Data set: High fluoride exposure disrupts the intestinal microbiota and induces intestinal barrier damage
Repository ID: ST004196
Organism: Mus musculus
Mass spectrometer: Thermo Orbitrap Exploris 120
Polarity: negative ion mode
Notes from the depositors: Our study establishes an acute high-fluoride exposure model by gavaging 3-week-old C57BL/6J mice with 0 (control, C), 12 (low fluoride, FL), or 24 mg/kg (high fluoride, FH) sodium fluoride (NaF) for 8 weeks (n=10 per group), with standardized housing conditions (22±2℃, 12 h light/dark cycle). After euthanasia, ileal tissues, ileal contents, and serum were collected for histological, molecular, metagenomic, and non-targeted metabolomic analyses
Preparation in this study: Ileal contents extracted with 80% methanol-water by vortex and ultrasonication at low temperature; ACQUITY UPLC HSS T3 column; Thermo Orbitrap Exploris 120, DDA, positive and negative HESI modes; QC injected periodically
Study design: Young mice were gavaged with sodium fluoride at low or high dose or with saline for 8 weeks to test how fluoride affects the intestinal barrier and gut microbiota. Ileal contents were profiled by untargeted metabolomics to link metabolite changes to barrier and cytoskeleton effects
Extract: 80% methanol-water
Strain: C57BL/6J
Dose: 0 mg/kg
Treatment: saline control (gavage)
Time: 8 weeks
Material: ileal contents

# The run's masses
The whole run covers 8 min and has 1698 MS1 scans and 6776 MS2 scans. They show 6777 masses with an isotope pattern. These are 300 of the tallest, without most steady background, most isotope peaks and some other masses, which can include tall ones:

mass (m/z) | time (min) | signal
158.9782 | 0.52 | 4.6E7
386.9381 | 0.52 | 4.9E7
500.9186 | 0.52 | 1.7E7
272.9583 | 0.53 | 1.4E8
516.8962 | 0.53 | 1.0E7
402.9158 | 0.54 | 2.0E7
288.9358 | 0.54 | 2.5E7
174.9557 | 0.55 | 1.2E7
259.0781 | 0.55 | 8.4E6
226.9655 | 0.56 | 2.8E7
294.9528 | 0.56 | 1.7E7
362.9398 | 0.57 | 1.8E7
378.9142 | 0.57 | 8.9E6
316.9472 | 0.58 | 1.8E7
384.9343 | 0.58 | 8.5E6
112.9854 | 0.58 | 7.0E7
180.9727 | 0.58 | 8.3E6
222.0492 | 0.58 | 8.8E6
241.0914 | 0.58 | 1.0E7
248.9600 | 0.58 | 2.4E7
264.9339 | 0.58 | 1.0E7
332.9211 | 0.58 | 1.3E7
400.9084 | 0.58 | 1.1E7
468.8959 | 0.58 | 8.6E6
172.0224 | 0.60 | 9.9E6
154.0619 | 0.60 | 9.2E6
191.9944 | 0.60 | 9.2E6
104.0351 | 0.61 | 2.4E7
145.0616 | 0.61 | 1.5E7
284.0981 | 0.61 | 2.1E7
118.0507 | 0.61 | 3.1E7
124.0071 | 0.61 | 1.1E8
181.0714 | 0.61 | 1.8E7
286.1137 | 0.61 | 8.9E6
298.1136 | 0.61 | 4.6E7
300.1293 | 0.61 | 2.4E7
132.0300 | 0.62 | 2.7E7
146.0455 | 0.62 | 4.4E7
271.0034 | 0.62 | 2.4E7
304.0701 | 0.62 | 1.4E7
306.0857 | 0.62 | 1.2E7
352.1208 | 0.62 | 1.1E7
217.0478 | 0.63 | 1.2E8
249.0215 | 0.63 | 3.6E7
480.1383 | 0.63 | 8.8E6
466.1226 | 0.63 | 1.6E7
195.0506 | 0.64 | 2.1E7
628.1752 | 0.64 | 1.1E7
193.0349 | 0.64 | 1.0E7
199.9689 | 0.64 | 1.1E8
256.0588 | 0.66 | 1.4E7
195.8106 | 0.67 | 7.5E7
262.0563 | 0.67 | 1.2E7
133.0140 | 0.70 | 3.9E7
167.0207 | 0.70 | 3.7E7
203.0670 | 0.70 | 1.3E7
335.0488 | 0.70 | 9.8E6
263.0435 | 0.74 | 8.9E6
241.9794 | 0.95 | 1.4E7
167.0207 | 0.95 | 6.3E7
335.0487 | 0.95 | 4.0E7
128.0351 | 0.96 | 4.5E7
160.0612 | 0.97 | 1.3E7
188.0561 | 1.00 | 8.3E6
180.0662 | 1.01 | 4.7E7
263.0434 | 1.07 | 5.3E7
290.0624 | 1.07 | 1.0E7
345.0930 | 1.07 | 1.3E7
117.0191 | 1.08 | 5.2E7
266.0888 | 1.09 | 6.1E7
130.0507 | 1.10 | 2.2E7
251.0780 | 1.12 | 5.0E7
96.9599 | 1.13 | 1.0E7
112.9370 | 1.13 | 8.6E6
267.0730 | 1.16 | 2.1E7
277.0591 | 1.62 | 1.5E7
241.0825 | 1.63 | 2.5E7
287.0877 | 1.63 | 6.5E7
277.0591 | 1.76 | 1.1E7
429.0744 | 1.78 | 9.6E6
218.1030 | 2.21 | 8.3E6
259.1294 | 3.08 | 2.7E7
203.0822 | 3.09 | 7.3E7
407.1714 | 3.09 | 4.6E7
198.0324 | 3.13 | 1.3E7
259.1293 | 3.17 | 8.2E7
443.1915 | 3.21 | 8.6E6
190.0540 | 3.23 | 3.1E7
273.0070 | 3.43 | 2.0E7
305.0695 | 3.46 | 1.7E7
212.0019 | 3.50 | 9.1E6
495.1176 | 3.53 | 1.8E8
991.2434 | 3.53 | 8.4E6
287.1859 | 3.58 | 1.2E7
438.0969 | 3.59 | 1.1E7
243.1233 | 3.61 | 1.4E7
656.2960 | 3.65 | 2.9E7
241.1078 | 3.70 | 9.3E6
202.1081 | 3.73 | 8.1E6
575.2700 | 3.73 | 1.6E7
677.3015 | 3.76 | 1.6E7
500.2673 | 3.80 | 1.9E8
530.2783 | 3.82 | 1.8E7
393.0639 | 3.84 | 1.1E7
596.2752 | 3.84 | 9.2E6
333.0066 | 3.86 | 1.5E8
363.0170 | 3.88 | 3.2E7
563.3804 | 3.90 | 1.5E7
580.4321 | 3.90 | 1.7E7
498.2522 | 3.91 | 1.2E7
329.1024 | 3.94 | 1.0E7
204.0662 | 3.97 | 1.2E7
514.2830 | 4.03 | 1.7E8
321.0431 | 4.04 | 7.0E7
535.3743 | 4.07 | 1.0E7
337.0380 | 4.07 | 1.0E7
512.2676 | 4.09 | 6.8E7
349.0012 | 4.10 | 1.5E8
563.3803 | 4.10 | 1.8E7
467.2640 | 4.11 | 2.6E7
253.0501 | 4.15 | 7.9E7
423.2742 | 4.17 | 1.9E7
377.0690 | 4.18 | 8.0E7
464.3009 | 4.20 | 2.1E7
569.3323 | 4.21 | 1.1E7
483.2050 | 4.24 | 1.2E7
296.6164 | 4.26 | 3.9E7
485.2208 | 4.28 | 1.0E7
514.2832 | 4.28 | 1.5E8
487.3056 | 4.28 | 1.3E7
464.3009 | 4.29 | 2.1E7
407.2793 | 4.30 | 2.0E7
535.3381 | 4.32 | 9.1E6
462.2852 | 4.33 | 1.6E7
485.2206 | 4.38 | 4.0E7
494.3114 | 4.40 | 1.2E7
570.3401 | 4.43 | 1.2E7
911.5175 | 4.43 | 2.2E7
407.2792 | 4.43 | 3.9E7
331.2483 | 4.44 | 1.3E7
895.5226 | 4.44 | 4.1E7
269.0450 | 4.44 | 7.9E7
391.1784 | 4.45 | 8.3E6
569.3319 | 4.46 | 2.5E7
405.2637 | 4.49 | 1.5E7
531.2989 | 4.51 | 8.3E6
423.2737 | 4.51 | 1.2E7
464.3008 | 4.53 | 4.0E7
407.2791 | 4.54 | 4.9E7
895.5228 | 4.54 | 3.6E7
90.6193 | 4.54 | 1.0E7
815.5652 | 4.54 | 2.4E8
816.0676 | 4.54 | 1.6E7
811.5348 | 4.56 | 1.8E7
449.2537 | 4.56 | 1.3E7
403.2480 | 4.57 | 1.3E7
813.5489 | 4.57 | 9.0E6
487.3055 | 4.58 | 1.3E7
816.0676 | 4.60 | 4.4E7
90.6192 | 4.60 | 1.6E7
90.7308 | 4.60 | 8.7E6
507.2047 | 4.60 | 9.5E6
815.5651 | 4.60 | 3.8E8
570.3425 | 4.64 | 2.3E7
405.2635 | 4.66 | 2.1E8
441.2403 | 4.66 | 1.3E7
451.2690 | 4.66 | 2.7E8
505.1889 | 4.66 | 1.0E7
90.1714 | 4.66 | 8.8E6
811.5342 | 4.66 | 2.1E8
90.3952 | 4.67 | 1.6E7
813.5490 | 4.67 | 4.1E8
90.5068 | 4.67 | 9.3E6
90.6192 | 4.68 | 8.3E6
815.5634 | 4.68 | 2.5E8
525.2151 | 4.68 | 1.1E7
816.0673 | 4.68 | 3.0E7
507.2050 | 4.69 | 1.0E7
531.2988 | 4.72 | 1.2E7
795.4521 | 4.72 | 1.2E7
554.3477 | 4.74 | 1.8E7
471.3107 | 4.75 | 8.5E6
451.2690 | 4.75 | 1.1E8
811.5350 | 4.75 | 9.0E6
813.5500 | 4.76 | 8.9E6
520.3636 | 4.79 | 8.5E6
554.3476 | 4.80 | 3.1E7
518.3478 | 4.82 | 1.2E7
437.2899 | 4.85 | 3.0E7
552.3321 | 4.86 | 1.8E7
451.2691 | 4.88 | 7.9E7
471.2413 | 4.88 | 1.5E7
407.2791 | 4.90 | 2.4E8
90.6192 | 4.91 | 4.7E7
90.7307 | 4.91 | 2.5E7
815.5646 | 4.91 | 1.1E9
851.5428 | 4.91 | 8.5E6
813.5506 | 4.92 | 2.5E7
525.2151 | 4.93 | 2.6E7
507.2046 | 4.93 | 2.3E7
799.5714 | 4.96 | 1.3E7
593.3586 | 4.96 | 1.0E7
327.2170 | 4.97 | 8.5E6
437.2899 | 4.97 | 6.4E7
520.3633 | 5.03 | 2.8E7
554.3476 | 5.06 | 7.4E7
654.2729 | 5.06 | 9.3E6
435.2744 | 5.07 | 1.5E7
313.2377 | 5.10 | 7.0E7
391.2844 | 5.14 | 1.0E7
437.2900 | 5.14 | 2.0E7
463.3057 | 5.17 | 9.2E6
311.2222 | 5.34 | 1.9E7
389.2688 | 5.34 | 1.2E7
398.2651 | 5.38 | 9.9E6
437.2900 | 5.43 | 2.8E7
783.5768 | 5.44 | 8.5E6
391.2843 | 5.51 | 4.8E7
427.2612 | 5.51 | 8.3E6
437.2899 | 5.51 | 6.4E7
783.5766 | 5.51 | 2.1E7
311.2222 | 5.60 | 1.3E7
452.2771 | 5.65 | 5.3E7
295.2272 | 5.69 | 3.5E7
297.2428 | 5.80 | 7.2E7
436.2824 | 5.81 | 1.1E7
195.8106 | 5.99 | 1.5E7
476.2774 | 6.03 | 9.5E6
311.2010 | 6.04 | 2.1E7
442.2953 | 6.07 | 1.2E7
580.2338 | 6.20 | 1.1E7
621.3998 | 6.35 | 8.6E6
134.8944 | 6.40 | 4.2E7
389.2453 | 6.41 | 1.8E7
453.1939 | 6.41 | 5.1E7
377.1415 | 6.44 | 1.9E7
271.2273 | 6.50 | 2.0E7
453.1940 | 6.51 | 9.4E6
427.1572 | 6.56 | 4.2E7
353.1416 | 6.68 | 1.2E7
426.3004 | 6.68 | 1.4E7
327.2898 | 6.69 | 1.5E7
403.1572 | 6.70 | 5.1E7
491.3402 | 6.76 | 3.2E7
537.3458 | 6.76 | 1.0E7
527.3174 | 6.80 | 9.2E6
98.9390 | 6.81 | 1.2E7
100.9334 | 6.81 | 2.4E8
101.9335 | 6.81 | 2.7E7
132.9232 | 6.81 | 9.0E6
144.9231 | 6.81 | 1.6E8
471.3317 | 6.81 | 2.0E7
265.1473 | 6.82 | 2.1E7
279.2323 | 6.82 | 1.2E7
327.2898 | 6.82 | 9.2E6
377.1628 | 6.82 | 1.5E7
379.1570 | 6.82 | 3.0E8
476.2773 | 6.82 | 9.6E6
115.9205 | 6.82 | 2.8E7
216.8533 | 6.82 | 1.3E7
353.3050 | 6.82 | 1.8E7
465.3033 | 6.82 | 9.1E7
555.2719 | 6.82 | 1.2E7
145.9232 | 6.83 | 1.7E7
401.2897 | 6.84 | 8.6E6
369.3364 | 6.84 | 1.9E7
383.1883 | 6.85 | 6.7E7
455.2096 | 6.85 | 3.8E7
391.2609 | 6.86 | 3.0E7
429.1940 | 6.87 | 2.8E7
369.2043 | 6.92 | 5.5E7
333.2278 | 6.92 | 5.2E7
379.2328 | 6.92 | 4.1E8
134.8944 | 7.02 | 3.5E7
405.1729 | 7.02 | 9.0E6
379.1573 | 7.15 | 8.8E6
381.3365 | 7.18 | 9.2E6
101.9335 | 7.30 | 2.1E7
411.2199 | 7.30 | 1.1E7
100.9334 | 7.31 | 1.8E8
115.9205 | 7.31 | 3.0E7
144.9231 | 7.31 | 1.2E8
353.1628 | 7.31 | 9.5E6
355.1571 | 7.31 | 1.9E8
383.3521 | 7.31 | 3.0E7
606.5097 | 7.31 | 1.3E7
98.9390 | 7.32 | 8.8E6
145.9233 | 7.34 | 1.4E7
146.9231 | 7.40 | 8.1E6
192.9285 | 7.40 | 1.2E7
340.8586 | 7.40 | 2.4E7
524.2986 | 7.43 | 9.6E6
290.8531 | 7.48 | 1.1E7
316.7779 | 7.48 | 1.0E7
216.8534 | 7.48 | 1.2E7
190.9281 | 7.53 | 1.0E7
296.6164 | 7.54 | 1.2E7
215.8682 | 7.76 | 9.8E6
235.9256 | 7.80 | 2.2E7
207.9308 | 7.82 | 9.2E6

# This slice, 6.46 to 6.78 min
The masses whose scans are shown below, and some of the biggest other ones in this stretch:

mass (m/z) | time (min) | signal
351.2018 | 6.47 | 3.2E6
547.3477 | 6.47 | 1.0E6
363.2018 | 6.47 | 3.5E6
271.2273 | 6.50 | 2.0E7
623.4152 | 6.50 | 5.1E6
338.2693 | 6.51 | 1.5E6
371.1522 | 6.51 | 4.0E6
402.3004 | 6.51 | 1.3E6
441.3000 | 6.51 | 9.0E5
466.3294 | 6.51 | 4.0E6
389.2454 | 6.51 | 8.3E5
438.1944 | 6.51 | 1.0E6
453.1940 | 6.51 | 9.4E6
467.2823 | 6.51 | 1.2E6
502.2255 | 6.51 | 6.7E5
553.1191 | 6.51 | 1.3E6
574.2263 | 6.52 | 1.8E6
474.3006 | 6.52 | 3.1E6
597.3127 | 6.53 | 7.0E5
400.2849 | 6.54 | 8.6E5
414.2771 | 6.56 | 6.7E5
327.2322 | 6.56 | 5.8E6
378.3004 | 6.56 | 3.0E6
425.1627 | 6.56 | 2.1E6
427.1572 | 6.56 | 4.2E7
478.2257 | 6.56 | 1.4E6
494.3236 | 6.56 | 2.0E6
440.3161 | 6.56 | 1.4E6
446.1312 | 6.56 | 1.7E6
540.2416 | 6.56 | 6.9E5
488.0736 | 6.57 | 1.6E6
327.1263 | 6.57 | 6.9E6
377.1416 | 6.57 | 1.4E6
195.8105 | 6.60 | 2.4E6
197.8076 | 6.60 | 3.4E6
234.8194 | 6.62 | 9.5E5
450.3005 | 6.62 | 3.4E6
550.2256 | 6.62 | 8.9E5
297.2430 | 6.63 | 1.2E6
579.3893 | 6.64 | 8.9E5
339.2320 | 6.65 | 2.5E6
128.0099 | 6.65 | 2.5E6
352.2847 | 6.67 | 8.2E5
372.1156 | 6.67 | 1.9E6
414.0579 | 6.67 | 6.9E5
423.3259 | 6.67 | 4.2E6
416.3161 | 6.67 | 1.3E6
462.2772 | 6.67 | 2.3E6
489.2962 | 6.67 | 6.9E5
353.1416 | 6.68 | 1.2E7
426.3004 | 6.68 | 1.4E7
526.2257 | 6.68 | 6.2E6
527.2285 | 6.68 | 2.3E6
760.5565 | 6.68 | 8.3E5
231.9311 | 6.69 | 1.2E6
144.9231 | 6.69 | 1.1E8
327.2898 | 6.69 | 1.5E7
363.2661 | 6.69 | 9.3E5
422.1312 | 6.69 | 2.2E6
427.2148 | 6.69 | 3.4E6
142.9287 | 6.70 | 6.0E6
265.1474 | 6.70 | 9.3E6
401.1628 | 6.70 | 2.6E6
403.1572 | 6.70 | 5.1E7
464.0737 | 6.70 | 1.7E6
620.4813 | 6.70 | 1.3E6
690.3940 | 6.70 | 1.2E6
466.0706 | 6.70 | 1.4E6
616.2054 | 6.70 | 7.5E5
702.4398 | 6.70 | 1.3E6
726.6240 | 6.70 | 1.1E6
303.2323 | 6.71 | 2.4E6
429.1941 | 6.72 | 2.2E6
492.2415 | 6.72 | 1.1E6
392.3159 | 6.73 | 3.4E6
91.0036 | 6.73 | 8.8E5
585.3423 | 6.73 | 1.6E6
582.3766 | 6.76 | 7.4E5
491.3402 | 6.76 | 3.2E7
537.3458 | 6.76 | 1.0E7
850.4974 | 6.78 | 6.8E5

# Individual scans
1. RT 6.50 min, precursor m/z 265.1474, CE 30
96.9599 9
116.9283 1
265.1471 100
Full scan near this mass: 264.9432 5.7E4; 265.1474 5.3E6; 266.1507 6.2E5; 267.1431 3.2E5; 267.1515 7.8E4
Dodecyl sulfate, CCCCCCCCCCCCOS(=O)(=O)O or a close isomer (C12H26O4S, [M-H]-). Likely class: Organic sulfuric acids and derivatives.
Annotated peaks:
- 265.1471 precursor
- 96.9599 HO4S-

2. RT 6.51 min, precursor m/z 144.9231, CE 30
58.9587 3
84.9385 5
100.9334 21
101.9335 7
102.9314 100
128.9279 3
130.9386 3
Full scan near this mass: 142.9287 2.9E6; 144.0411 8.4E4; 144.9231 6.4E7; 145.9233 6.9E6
Likely inorganic or metal-containing ion.

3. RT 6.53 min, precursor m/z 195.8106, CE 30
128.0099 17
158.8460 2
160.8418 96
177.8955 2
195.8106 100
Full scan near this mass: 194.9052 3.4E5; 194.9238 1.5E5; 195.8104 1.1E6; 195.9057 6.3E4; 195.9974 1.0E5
Likely inorganic or metal-containing ion. This scan alone may not settle the call.

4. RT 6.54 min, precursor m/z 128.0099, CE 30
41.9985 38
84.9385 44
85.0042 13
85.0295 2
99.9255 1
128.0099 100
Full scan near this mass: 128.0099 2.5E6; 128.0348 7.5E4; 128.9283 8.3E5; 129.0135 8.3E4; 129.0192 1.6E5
Composition C3H2N3O3-; not identified further.
Annotated peaks:
- 128.0099 precursor
- 85.0042 C2HN2O2- (loss of HNCO)
- 41.9985 CNO- (loss of C2H2N2O2)

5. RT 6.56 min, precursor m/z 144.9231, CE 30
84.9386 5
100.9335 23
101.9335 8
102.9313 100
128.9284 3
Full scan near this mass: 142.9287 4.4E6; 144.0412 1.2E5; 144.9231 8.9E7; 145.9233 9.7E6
Likely inorganic or metal-containing ion.

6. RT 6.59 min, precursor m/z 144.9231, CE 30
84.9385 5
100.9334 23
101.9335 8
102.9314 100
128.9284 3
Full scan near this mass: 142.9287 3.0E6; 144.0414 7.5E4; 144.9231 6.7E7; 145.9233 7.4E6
Likely inorganic or metal-containing ion.

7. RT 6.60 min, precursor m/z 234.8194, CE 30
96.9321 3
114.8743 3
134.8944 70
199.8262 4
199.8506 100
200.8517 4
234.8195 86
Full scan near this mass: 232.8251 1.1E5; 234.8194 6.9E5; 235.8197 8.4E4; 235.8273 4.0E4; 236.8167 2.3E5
Likely inorganic or metal-containing ion.

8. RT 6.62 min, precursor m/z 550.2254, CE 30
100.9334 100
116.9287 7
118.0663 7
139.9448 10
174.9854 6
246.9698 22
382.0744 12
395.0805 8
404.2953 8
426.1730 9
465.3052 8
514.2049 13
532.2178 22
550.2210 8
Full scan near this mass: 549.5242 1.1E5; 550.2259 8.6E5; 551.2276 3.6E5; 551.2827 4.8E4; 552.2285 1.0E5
Neutral losses: 2 H2O to 514.2049.

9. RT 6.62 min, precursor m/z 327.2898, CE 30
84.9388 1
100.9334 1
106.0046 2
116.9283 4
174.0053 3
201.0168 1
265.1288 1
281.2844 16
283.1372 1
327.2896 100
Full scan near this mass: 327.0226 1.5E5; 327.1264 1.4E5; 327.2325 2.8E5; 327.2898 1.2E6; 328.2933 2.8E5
Tentative composition C20H39O3-. This scan alone may not settle the call.
Annotated peaks:
- 327.2896 precursor
- 281.2844 C19H37O- (loss of CH2O2)

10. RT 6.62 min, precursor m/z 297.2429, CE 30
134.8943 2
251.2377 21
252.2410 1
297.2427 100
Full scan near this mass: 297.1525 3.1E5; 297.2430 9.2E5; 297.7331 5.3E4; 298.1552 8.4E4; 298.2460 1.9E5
Composition C18H33O3-; not identified further. Likely class: Fatty Acyls.
Annotated peaks:
- 297.2427 precursor
- 251.2377 C17H31O- (loss of CH2O2)

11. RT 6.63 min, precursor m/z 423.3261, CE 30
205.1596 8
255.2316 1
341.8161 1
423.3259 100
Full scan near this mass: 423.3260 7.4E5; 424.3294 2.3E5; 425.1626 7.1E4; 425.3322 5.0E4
Likely formula C29H44O2 ([M-H]-, ion C29H43O2-). Likely class: Benzene and substituted derivatives.
Ranked candidates for C29H44O2 [M-H]-:
- 0.13 CC(C)(C)c1cc(Cc2cc(C(C)(C)C)cc(C(C)(C)C)c2O)c(O)c(C(C)(C)C)c1
- 0.08 CC(C)(C)CC(C)(C)c1ccc(O)c(Cc2cc(C(C)(C)CC(C)(C)C)ccc2O)c1
- 0.79 other
Annotated peaks:
- 423.3259 precursor
- 255.2316 C16H31O2-
- 205.1596 C14H21O-

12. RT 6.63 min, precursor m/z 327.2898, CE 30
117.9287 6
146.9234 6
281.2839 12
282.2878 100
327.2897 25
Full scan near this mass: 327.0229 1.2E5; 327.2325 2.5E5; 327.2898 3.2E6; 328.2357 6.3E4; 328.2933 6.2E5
Tentative composition C20H39O3-. Some main peaks are unassigned, so the spectrum may be mixed.

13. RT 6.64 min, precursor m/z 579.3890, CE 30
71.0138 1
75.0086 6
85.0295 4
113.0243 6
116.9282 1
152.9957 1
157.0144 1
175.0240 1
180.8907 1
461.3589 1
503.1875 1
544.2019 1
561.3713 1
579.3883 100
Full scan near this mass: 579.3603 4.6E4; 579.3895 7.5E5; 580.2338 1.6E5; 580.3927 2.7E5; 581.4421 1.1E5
Likely formula C33H56O8 ([M-H]-, ion C33H55O8-). Likely class: Steroids and steroid derivatives.
Annotated peaks:
- 579.3883 precursor
- 175.0240 C6H7O6-
- 157.0144 C6H5O5-
- 113.0243 C5H5O3-
- 85.0295 C4H5O2-
- 75.0086 C2H3O3-
- 71.0138 C3H3O2-

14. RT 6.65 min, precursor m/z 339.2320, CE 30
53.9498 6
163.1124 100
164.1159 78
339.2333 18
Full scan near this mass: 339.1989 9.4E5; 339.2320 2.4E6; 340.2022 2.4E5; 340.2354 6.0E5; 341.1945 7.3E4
Likely formula C23H32O2 ([M-H]-, ion C23H31O2-).
Ranked candidates for C23H32O2 [M-H]-:
- 0.48 2,2`-Methylenebis(6-tert-butyl-p-cresol), Cc1cc(Cc2cc(C)cc(C(C)(C)C)c2O)c(O)c(C(C)(C)C)c1
- 0.52 other
Annotated peaks:
- 339.2333 precursor
- 163.1124 C11H15O-

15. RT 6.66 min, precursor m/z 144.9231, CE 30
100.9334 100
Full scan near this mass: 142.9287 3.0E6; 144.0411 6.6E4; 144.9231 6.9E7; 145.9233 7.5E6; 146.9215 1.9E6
Likely inorganic or metal-containing ion. This scan alone may not settle the call.

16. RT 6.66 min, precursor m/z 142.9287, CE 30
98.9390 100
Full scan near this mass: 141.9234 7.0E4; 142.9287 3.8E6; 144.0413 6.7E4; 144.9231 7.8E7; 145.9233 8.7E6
Likely inorganic or metal-containing ion. This scan alone may not settle the call.

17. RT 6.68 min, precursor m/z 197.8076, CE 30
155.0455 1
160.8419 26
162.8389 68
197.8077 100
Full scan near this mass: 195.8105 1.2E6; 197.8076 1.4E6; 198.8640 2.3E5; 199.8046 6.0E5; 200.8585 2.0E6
Likely inorganic or metal-containing ion.

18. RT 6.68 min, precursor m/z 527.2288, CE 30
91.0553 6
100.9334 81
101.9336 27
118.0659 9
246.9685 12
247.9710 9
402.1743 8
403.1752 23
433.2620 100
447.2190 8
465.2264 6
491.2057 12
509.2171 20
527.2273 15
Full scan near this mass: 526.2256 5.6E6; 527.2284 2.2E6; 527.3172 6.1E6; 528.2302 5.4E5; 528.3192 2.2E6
No annotation. The spectrum may be mixed.

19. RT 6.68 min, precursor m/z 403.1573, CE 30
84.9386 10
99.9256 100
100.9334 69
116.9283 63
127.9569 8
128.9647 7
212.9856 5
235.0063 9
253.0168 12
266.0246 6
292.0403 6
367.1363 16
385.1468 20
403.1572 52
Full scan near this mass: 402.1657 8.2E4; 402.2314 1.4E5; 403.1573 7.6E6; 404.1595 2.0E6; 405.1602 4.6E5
Reads as iron adduct ion (FeC18H34NO3Cl-).

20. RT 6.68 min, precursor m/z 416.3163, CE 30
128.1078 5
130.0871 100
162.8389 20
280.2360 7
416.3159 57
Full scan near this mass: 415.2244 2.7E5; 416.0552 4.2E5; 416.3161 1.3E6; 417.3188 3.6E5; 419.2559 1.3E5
Likely formula C26H43NO3 ([M-H]-, ion C26H42NO3-). Likely class: Carboxylic acids and derivatives.
Annotated peaks:
- 416.3159 precursor
- 130.0871 C6H12NO2-
- 128.1078 C7H14NO-

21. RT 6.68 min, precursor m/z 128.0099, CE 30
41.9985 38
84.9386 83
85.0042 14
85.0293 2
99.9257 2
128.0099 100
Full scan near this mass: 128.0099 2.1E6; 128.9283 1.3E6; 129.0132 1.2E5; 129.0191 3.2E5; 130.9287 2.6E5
Composition C3H2N3O3-; not identified further.

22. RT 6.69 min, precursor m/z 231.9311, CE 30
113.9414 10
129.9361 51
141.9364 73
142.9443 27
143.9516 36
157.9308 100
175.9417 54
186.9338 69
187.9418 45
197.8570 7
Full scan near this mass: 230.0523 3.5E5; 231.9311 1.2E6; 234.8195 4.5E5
Likely inorganic or metal-containing ion.

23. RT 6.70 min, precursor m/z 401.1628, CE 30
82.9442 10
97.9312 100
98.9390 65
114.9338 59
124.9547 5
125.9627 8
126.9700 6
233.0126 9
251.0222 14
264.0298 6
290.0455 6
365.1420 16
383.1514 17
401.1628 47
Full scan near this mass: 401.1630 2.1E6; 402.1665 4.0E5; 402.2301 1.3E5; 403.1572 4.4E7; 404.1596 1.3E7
Neutral losses: H2O to 383.1514, 2 H2O to 365.1420.

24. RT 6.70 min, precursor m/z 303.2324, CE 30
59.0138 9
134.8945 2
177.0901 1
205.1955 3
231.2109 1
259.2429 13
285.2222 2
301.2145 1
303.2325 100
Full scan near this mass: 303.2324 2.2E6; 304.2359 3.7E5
Likely formula C20H32O2 ([M-H]-, ion C20H31O2-). Likely class: Fatty Acyls.
Annotated peaks:
- 303.2325 precursor
- 285.2222 C20H29O- (loss of H2O)
- 259.2429 C19H31- (loss of CO2)
- 231.2109 C17H27- (loss of C3H4O2)
- 205.1955 C15H25- (loss of C5H6O2)
- 59.0138 C2H3O2-

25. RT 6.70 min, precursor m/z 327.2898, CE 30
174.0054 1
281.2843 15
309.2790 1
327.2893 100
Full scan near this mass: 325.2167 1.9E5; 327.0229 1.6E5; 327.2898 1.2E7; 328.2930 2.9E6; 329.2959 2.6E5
Composition C20H39O3-; not identified further.
Annotated peaks:
- 327.2893 precursor
- 281.2843 C19H37O- (loss of CH2O2)

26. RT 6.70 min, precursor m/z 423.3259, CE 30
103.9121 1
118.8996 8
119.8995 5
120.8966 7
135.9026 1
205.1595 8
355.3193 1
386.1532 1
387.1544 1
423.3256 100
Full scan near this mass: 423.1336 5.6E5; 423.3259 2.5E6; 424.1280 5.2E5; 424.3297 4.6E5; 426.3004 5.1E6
Likely formula C29H44O2 ([M-H]-, ion C29H43O2-).

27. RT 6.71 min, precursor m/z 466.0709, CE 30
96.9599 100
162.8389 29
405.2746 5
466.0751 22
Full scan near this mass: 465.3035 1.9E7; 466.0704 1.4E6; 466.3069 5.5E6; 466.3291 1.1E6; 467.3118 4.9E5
Likely inorganic or metal-containing ion. The spectrum may be mixed.

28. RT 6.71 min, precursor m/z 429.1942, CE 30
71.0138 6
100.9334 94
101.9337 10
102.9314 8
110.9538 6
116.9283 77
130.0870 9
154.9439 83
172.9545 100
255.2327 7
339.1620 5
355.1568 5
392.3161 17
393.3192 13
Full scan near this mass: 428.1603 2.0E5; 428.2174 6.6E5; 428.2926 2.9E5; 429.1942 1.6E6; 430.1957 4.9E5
No confident match or formula.

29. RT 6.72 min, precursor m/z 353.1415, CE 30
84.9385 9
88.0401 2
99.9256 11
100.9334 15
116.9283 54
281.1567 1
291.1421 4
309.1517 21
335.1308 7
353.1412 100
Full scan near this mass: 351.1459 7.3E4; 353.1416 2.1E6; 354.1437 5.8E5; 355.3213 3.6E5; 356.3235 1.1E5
Neutral losses: H2O to 335.1308, CO2 to 309.1517.

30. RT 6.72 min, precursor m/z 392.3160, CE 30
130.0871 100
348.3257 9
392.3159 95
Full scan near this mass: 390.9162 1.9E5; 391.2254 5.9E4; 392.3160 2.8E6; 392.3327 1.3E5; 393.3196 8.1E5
Likely the lipid FA 18:2 amide of leucine (C24H43NO3, [M-H]-).
Annotated peaks:
- 392.3159 precursor
- 348.3257 C23H42NO- (loss of CO2)
- 130.0871 C6H12NO2-

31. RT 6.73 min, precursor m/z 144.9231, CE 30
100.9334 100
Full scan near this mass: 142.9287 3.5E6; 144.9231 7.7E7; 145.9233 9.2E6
Likely inorganic or metal-containing ion. This scan alone may not settle the call.

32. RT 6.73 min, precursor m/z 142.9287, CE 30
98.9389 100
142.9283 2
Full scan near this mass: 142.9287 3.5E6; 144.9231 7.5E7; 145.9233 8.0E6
Likely inorganic or metal-containing ion. This scan alone may not settle the call.

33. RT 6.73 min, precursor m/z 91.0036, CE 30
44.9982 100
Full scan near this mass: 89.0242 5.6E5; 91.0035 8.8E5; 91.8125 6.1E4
Composition C2H3O4-; not identified further. This scan alone may not settle the call.
Annotated peaks:
- 44.9982 CHO2- (loss of CH2O2)

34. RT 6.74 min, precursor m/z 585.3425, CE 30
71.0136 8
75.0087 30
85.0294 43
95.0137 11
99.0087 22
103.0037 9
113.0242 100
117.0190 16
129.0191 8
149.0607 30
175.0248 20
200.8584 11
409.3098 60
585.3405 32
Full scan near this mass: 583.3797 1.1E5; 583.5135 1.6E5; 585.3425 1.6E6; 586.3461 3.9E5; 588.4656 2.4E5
Likely formula C34H50O8 ([M-H]-, ion C34H49O8-).
Annotated peaks:
- 585.3405 precursor
- 409.3098 C28H41O2-
- 175.0248 C6H7O6-
- 149.0607 C9H9O2-
- 129.0191 C5H5O4-
- 117.0190 C4H5O4-
- 113.0242 C5H5O3-
- 103.0037 C3H3O4-
- 99.0087 C4H3O3-
- 95.0137 C5H3O2-
- 85.0294 C4H5O2-
- 75.0087 C2H3O3-
- 71.0136 C3H3O2-

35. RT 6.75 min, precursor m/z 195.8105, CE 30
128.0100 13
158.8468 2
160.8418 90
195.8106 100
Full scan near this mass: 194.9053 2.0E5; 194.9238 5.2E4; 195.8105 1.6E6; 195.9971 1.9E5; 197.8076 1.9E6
Likely inorganic or metal-containing ion. This scan alone may not settle the call.

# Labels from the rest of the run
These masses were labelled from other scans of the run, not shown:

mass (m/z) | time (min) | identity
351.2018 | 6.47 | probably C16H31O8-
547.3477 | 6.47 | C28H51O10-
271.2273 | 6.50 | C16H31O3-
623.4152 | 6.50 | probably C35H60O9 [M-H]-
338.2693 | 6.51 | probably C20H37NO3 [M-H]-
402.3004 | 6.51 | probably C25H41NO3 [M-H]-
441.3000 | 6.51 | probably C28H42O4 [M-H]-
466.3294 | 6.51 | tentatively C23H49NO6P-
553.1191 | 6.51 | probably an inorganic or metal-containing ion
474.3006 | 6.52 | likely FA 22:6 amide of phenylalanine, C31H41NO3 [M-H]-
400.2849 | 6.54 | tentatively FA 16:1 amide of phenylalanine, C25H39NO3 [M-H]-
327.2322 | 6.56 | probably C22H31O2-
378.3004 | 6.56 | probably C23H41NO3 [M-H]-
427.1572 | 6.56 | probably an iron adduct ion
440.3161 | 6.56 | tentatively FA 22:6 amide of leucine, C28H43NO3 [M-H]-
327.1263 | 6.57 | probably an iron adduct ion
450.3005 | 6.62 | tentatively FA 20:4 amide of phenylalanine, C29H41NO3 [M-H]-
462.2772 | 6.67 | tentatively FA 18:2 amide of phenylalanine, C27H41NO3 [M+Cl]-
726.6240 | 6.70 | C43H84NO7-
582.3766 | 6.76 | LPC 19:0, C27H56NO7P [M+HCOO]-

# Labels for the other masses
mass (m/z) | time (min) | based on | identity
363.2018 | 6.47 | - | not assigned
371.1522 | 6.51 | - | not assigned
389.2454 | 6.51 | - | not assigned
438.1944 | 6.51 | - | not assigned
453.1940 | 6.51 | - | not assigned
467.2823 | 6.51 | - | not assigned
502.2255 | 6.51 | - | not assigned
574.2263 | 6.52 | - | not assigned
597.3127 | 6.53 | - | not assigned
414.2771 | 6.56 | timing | probably [M+Cl]- of the molecule that gives 378.3004 (C23H41NO3)
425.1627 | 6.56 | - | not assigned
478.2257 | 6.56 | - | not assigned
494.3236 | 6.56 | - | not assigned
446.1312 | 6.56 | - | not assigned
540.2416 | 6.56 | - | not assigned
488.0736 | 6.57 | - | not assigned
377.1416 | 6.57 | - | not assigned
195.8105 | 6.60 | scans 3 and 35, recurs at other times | probably an inorganic or metal-containing ion (perhaps background, or a peak's tail)
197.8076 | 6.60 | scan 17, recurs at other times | probably an inorganic or metal-containing ion (perhaps background, or a peak's tail)
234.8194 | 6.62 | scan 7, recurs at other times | probably an inorganic or metal-containing ion (perhaps background, or a peak's tail)
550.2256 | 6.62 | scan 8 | not assigned
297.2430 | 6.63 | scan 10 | C18H33O3-
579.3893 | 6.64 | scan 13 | probably C33H56O8 [M-H]-
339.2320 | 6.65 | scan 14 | probably C23H32O2 [M-H]-
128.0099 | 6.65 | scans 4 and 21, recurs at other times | C3H2N3O3- (perhaps background, or a peak's tail)
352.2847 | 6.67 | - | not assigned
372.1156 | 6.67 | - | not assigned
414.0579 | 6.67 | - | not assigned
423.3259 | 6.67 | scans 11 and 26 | probably C29H44O2 [M-H]-
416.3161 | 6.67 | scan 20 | probably C26H43NO3 [M-H]-
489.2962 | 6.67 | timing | probably [M+NO3]- of the molecule that gives 462.2772 (tentatively FA 18:2 amide of phenylalanine)
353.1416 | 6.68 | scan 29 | not assigned
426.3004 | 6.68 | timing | probably [M-H]- of the molecule that gives 462.2772 (tentatively FA 18:2 amide of phenylalanine)
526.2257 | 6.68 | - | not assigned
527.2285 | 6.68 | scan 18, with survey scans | probably an isotope peak of 526.2257
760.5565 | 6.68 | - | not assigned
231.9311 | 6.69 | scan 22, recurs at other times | probably an inorganic or metal-containing ion (perhaps background, or a peak's tail)
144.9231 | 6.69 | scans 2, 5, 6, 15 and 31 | probably an inorganic or metal-containing ion
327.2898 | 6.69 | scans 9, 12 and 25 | tentatively C20H39O3-
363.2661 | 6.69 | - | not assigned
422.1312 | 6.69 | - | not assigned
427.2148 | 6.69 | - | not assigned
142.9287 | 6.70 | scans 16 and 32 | probably an inorganic or metal-containing ion
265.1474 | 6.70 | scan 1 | Dodecyl sulfate or an isomer, C12H26O4S [M-H]-, usually a lab contaminant
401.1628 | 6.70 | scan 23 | not assigned
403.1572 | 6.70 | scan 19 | probably an iron adduct ion
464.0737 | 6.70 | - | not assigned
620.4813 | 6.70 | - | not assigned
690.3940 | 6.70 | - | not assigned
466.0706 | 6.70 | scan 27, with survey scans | probably an isotope peak of 464.0737
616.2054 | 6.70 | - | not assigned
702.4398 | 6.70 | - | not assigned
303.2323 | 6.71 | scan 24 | probably C20H32O2 [M-H]-
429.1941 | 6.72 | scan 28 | not assigned
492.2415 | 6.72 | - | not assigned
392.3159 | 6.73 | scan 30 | likely FA 18:2 amide of leucine, C24H43NO3 [M-H]-
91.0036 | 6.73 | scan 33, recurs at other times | probably C2H3O4- (perhaps background, or a peak's tail)
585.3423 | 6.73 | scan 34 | probably C34H50O8 [M-H]-
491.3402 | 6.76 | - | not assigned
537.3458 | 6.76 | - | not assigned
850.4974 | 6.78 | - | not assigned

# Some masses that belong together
- At 6.56 min, 2 masses probably come from one molecule, C23H41NO3: 378.3004 [M-H]- and 414.2771 [M+Cl]-.
- At 6.67 min, 3 masses probably come from one molecule, tentatively FA 18:2 amide of phenylalanine (C27H41NO3): 462.2772 [M+Cl]-, 426.3004 [M-H]- and 489.2962 [M+NO3]-.